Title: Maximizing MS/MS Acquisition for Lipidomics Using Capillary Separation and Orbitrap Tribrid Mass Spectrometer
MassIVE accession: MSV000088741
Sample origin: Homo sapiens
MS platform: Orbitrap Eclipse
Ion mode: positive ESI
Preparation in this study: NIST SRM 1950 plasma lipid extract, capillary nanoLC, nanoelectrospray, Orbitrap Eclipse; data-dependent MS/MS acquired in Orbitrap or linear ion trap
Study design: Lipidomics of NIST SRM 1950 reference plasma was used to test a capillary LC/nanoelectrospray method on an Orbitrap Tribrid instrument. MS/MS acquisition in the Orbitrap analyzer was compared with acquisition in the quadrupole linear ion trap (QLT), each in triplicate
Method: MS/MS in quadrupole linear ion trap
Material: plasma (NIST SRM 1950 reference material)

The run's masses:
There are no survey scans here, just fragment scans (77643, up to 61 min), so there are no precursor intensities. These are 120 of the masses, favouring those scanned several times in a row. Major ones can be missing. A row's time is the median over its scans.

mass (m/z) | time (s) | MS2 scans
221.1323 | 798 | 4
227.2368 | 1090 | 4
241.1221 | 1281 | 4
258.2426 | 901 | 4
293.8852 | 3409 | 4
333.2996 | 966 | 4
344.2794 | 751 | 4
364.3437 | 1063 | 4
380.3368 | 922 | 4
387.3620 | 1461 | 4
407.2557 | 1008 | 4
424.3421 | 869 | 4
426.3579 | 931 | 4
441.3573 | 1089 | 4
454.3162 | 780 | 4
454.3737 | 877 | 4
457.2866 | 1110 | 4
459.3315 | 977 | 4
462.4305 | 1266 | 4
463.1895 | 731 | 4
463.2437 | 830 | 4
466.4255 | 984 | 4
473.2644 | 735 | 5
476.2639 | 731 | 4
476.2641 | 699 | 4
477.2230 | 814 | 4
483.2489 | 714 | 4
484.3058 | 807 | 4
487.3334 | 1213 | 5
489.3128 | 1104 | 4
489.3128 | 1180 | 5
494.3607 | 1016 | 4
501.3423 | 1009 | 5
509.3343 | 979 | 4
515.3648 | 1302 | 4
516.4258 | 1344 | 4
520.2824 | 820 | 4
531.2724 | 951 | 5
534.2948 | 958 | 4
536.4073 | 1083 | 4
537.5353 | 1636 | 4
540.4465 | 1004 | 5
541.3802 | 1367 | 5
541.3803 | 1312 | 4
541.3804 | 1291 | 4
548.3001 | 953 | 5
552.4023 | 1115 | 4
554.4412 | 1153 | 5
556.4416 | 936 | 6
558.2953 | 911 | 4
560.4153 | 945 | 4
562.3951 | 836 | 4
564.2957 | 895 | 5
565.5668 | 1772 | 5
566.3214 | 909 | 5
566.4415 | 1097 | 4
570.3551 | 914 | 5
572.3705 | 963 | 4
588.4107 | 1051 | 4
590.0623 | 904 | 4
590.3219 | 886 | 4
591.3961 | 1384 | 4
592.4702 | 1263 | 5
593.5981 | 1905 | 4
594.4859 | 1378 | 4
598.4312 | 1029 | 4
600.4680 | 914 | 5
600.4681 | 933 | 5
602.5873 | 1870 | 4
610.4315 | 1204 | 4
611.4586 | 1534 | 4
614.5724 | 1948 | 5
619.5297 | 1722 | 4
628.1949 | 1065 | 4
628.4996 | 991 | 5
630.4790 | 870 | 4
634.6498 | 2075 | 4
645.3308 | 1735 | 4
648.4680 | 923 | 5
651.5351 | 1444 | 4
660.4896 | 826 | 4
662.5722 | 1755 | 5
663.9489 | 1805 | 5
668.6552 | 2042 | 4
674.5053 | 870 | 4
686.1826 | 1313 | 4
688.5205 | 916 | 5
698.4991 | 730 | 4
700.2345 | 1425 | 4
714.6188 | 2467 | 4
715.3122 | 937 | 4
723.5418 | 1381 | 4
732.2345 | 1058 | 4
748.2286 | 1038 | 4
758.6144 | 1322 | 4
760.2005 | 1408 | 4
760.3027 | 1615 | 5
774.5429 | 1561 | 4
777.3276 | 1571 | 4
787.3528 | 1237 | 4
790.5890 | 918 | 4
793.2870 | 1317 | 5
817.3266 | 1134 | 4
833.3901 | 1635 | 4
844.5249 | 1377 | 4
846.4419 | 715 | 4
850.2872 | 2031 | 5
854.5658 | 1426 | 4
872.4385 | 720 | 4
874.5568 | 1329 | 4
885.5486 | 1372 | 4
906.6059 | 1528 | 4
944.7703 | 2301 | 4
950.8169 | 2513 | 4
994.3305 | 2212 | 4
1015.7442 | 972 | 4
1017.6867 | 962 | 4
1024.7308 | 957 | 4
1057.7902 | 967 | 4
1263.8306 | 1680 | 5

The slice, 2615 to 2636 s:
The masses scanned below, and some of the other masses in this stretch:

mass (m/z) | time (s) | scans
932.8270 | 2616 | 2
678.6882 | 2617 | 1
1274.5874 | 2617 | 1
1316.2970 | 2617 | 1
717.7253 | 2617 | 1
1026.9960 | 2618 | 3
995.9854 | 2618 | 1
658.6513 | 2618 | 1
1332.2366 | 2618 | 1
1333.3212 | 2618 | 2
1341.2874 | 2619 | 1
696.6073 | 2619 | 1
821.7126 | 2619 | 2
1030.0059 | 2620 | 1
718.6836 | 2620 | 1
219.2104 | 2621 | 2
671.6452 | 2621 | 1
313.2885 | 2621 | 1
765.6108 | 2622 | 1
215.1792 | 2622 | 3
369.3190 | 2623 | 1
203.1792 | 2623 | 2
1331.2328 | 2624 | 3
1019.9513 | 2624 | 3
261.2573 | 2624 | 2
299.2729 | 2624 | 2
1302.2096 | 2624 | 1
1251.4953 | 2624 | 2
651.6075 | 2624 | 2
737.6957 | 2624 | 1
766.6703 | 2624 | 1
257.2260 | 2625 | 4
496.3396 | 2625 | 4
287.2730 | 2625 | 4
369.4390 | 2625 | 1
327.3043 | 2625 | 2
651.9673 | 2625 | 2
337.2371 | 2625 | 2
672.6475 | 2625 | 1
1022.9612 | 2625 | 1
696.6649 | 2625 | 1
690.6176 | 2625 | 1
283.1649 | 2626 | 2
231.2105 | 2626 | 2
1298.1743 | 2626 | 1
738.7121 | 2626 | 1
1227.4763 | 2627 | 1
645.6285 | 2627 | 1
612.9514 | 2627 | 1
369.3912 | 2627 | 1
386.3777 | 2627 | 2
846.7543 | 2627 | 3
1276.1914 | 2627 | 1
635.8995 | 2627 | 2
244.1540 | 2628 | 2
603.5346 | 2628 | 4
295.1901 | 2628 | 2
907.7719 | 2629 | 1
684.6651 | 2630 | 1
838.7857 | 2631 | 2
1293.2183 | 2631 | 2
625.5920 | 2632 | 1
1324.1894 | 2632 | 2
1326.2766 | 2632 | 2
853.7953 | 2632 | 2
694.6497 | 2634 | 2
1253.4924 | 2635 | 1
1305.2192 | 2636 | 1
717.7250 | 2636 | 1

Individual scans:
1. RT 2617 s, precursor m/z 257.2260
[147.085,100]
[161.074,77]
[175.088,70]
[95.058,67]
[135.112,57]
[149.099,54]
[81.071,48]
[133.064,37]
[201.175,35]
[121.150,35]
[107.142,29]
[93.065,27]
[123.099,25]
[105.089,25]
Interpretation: The ion is C19H29+. This scan alone may not settle the call. Some main peaks are unassigned, so the spectrum may be mixed.

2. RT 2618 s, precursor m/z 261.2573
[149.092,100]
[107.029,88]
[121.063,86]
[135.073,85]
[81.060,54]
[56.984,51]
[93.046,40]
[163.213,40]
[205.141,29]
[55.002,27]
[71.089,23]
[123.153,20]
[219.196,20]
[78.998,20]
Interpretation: Formula: undetermined. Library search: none.

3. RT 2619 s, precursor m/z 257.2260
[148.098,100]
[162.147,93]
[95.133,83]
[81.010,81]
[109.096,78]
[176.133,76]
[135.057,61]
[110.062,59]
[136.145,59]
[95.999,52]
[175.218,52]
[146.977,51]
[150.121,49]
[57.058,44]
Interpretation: The ion is C19H29+. This scan alone may not settle the call. Some main peaks are unassigned, so the spectrum may be mixed.

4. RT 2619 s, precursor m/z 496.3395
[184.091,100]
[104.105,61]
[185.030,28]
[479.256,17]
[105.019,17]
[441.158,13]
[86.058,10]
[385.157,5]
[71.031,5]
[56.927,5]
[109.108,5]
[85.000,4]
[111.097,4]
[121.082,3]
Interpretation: The ion is C24H51NO7P+. This scan alone may not settle the call. Some main peaks are unassigned, so the spectrum may be mixed.

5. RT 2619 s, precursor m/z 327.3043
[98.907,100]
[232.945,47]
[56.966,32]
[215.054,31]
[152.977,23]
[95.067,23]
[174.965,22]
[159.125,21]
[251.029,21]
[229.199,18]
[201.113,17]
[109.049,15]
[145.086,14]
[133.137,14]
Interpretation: Formula: undetermined. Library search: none.

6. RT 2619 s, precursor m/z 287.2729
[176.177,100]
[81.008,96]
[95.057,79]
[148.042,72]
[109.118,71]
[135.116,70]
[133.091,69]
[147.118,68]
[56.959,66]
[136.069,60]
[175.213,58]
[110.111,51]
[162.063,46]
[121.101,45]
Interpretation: The ion is C21H35+. This scan alone may not settle the call. Some main peaks are unassigned, so the spectrum may be mixed.

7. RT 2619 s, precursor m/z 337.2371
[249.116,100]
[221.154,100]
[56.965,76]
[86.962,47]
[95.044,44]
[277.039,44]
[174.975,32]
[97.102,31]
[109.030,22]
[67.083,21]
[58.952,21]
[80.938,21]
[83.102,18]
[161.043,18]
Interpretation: Best ion formula, uncertain: C20H33O4+.

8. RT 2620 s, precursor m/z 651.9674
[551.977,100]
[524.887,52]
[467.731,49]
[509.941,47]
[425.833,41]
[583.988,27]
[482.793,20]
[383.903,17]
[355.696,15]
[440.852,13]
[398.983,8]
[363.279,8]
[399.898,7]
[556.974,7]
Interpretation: Likely inorganic or metal-containing ion.

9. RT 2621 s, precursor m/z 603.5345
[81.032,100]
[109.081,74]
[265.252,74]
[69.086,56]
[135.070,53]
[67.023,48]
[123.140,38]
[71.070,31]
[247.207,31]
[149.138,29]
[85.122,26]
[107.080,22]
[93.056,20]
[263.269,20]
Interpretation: The ion is C39H71O4+. This scan alone may not settle the call.

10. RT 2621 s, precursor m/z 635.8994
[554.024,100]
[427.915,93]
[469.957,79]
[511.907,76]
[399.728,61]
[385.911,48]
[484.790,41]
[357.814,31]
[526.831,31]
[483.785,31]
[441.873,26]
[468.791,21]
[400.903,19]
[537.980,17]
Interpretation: Likely inorganic or metal-containing ion.

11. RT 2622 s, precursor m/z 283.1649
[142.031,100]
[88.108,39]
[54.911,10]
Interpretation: Best ion formula, uncertain: C14H23N2O4+. This scan alone may not settle the call. Some main peaks are unassigned, so the spectrum may be mixed.

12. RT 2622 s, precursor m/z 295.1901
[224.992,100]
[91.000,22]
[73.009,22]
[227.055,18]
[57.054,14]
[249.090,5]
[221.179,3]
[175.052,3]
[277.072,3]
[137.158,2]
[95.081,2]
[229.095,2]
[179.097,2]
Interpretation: Likely siloxane background ion. This scan alone may not settle the call.

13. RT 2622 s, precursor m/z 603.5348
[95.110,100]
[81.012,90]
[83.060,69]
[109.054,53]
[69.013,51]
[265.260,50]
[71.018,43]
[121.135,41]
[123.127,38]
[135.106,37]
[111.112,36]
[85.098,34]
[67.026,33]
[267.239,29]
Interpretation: Best ion formula, uncertain: C39H71O4+. This scan alone may not settle the call. Some main peaks are unassigned, so the spectrum may be mixed.

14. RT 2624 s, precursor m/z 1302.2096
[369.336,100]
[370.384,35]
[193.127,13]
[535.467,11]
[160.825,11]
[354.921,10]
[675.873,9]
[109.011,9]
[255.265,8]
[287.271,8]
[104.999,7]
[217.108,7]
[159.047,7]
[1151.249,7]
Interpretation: Likely the lipid CE 18:1 (C45H78O2, [2M+H]+). This ion alone may not settle the call.
Annotated peaks: 369.336 C23H45O3+

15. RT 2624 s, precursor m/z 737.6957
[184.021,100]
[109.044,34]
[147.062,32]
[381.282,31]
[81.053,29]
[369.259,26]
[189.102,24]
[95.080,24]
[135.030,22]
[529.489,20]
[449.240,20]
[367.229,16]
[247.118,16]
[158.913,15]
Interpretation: Formula: undetermined. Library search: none.

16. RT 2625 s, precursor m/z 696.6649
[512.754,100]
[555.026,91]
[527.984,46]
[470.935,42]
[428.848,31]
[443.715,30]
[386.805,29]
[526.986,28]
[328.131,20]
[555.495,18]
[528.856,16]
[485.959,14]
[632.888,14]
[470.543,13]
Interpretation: Best ion formula, uncertain: C47H86NO2+. Some main peaks are unassigned, so the spectrum may be mixed.

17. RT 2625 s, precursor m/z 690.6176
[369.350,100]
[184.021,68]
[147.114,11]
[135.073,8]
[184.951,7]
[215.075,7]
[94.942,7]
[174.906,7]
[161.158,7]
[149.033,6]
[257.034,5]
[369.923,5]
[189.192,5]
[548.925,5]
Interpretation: Lipid: CE 20:4 (C47H76O2, [M+NH4]+).
Annotated peaks: 369.350 C27H45+

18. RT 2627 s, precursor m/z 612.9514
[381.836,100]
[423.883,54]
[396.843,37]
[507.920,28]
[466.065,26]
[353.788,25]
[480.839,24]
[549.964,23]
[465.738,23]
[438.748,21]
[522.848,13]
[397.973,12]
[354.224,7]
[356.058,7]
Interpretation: Likely inorganic or metal-containing ion.

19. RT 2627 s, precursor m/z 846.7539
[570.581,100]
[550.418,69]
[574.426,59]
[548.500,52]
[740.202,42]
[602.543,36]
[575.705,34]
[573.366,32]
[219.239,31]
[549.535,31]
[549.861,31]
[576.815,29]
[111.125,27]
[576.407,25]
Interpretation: Best ion formula, uncertain: C53H100NO6+. Some main peaks are unassigned, so the spectrum may be mixed.

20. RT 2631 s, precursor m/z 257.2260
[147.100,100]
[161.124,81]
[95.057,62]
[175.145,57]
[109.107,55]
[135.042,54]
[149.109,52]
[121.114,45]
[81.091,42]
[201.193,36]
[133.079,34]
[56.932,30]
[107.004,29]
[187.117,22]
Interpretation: Best ion formula, uncertain: C19H29+. This scan alone may not settle the call. Some main peaks are unassigned, so the spectrum may be mixed.

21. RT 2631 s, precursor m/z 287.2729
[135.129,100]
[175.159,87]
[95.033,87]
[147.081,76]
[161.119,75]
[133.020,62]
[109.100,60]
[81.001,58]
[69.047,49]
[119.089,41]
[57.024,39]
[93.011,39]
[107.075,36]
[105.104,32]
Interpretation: Best ion formula, uncertain: C21H35+. This scan alone may not settle the call. Some main peaks are unassigned, so the spectrum may be mixed.

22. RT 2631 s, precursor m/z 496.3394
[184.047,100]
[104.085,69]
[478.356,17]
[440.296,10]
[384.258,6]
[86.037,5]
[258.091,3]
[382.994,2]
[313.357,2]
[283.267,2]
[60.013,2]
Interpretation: Best ion formula, uncertain: C24H51NO7P+. Some main peaks are unassigned, so the spectrum may be mixed.

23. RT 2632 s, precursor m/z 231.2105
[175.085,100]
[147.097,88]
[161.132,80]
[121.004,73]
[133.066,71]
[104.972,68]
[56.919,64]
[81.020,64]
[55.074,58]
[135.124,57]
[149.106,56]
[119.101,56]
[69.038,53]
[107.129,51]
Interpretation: Formula: undetermined. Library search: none.

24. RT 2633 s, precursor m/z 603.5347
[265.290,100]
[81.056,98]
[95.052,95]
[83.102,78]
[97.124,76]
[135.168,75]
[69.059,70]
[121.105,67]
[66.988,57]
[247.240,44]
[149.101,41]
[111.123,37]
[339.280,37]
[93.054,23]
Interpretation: Best ion formula, uncertain: C39H71O4+.

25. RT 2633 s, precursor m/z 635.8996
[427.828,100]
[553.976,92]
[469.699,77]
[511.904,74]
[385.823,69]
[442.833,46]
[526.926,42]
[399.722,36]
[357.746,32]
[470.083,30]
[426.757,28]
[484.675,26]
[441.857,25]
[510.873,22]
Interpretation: Likely inorganic or metal-containing ion.

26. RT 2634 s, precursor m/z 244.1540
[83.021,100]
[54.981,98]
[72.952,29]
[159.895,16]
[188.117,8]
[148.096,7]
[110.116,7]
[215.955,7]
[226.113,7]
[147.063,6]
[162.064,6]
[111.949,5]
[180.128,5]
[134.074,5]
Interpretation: Best ion formula, uncertain: C12H22NO4+. This scan alone may not settle the call.

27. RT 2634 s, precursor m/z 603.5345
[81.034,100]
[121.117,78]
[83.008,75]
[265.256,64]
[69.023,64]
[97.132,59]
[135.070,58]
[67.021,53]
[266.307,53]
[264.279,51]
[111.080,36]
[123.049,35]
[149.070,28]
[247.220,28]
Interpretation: Best ion formula, uncertain: C39H71O4+.

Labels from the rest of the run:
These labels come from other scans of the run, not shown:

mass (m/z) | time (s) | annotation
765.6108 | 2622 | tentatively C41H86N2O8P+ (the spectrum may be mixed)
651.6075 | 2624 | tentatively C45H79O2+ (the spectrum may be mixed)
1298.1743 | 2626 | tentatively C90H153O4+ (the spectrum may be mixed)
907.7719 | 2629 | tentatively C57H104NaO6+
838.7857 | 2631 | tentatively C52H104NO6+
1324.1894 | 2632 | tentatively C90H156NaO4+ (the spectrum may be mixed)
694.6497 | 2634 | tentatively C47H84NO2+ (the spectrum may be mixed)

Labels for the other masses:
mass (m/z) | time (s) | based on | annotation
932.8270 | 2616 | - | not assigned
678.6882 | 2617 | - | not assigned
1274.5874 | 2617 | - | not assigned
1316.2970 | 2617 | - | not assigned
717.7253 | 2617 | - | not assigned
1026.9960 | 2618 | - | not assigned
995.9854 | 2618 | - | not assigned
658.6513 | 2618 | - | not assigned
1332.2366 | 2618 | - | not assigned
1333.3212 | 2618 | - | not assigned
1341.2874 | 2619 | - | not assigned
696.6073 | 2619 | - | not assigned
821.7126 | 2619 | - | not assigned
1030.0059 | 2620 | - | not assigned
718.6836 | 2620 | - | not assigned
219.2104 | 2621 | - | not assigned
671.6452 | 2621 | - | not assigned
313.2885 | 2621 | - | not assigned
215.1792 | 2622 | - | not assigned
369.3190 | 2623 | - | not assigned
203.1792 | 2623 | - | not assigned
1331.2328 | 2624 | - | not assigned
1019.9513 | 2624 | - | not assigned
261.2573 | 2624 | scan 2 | not assigned
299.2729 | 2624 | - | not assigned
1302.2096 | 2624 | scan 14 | likely CE 18:1, C45H78O2 [2M+H]+
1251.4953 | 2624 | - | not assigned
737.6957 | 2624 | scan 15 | not assigned
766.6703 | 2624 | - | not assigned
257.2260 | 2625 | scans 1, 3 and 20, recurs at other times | probably C19H29+ (the spectrum may be mixed) (perhaps background, or a peak's tail)
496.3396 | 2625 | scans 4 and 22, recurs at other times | probably C24H51NO7P+ (the spectrum may be mixed) (perhaps background, or a peak's tail)
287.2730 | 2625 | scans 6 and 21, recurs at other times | probably C21H35+ (the spectrum may be mixed) (perhaps background, or a peak's tail)
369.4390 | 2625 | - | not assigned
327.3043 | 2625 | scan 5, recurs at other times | not assigned (perhaps background, or a peak's tail)
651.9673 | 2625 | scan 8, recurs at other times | probably an inorganic or metal-containing ion (perhaps background, or a peak's tail)
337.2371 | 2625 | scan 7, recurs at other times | tentatively C20H33O4+ (perhaps background, or a peak's tail)
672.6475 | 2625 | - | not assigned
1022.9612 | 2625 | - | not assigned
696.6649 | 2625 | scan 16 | tentatively C47H86NO2+ (the spectrum may be mixed)
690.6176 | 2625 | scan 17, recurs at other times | CE 20:4, C47H76O2 [M+NH4]+ (perhaps background, or a peak's tail)
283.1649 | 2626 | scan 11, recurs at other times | tentatively C14H23N2O4+ (the spectrum may be mixed) (perhaps background, or a peak's tail)
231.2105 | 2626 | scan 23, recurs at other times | not assigned (perhaps background, or a peak's tail)
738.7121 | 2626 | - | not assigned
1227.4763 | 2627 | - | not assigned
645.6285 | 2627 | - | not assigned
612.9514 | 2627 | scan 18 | probably an inorganic or metal-containing ion
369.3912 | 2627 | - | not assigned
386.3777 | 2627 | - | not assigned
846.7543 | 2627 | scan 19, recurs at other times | tentatively C53H100NO6+ (the spectrum may be mixed) (perhaps background, or a peak's tail)
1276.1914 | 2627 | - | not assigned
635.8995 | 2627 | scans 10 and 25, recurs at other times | probably an inorganic or metal-containing ion (perhaps background, or a peak's tail)
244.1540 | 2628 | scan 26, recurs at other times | tentatively C12H22NO4+ (perhaps background, or a peak's tail)
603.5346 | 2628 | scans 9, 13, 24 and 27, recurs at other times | probably C39H71O4+ (perhaps background, or a peak's tail)
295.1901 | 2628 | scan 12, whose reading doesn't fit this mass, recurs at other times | not assigned (perhaps background, or a peak's tail)
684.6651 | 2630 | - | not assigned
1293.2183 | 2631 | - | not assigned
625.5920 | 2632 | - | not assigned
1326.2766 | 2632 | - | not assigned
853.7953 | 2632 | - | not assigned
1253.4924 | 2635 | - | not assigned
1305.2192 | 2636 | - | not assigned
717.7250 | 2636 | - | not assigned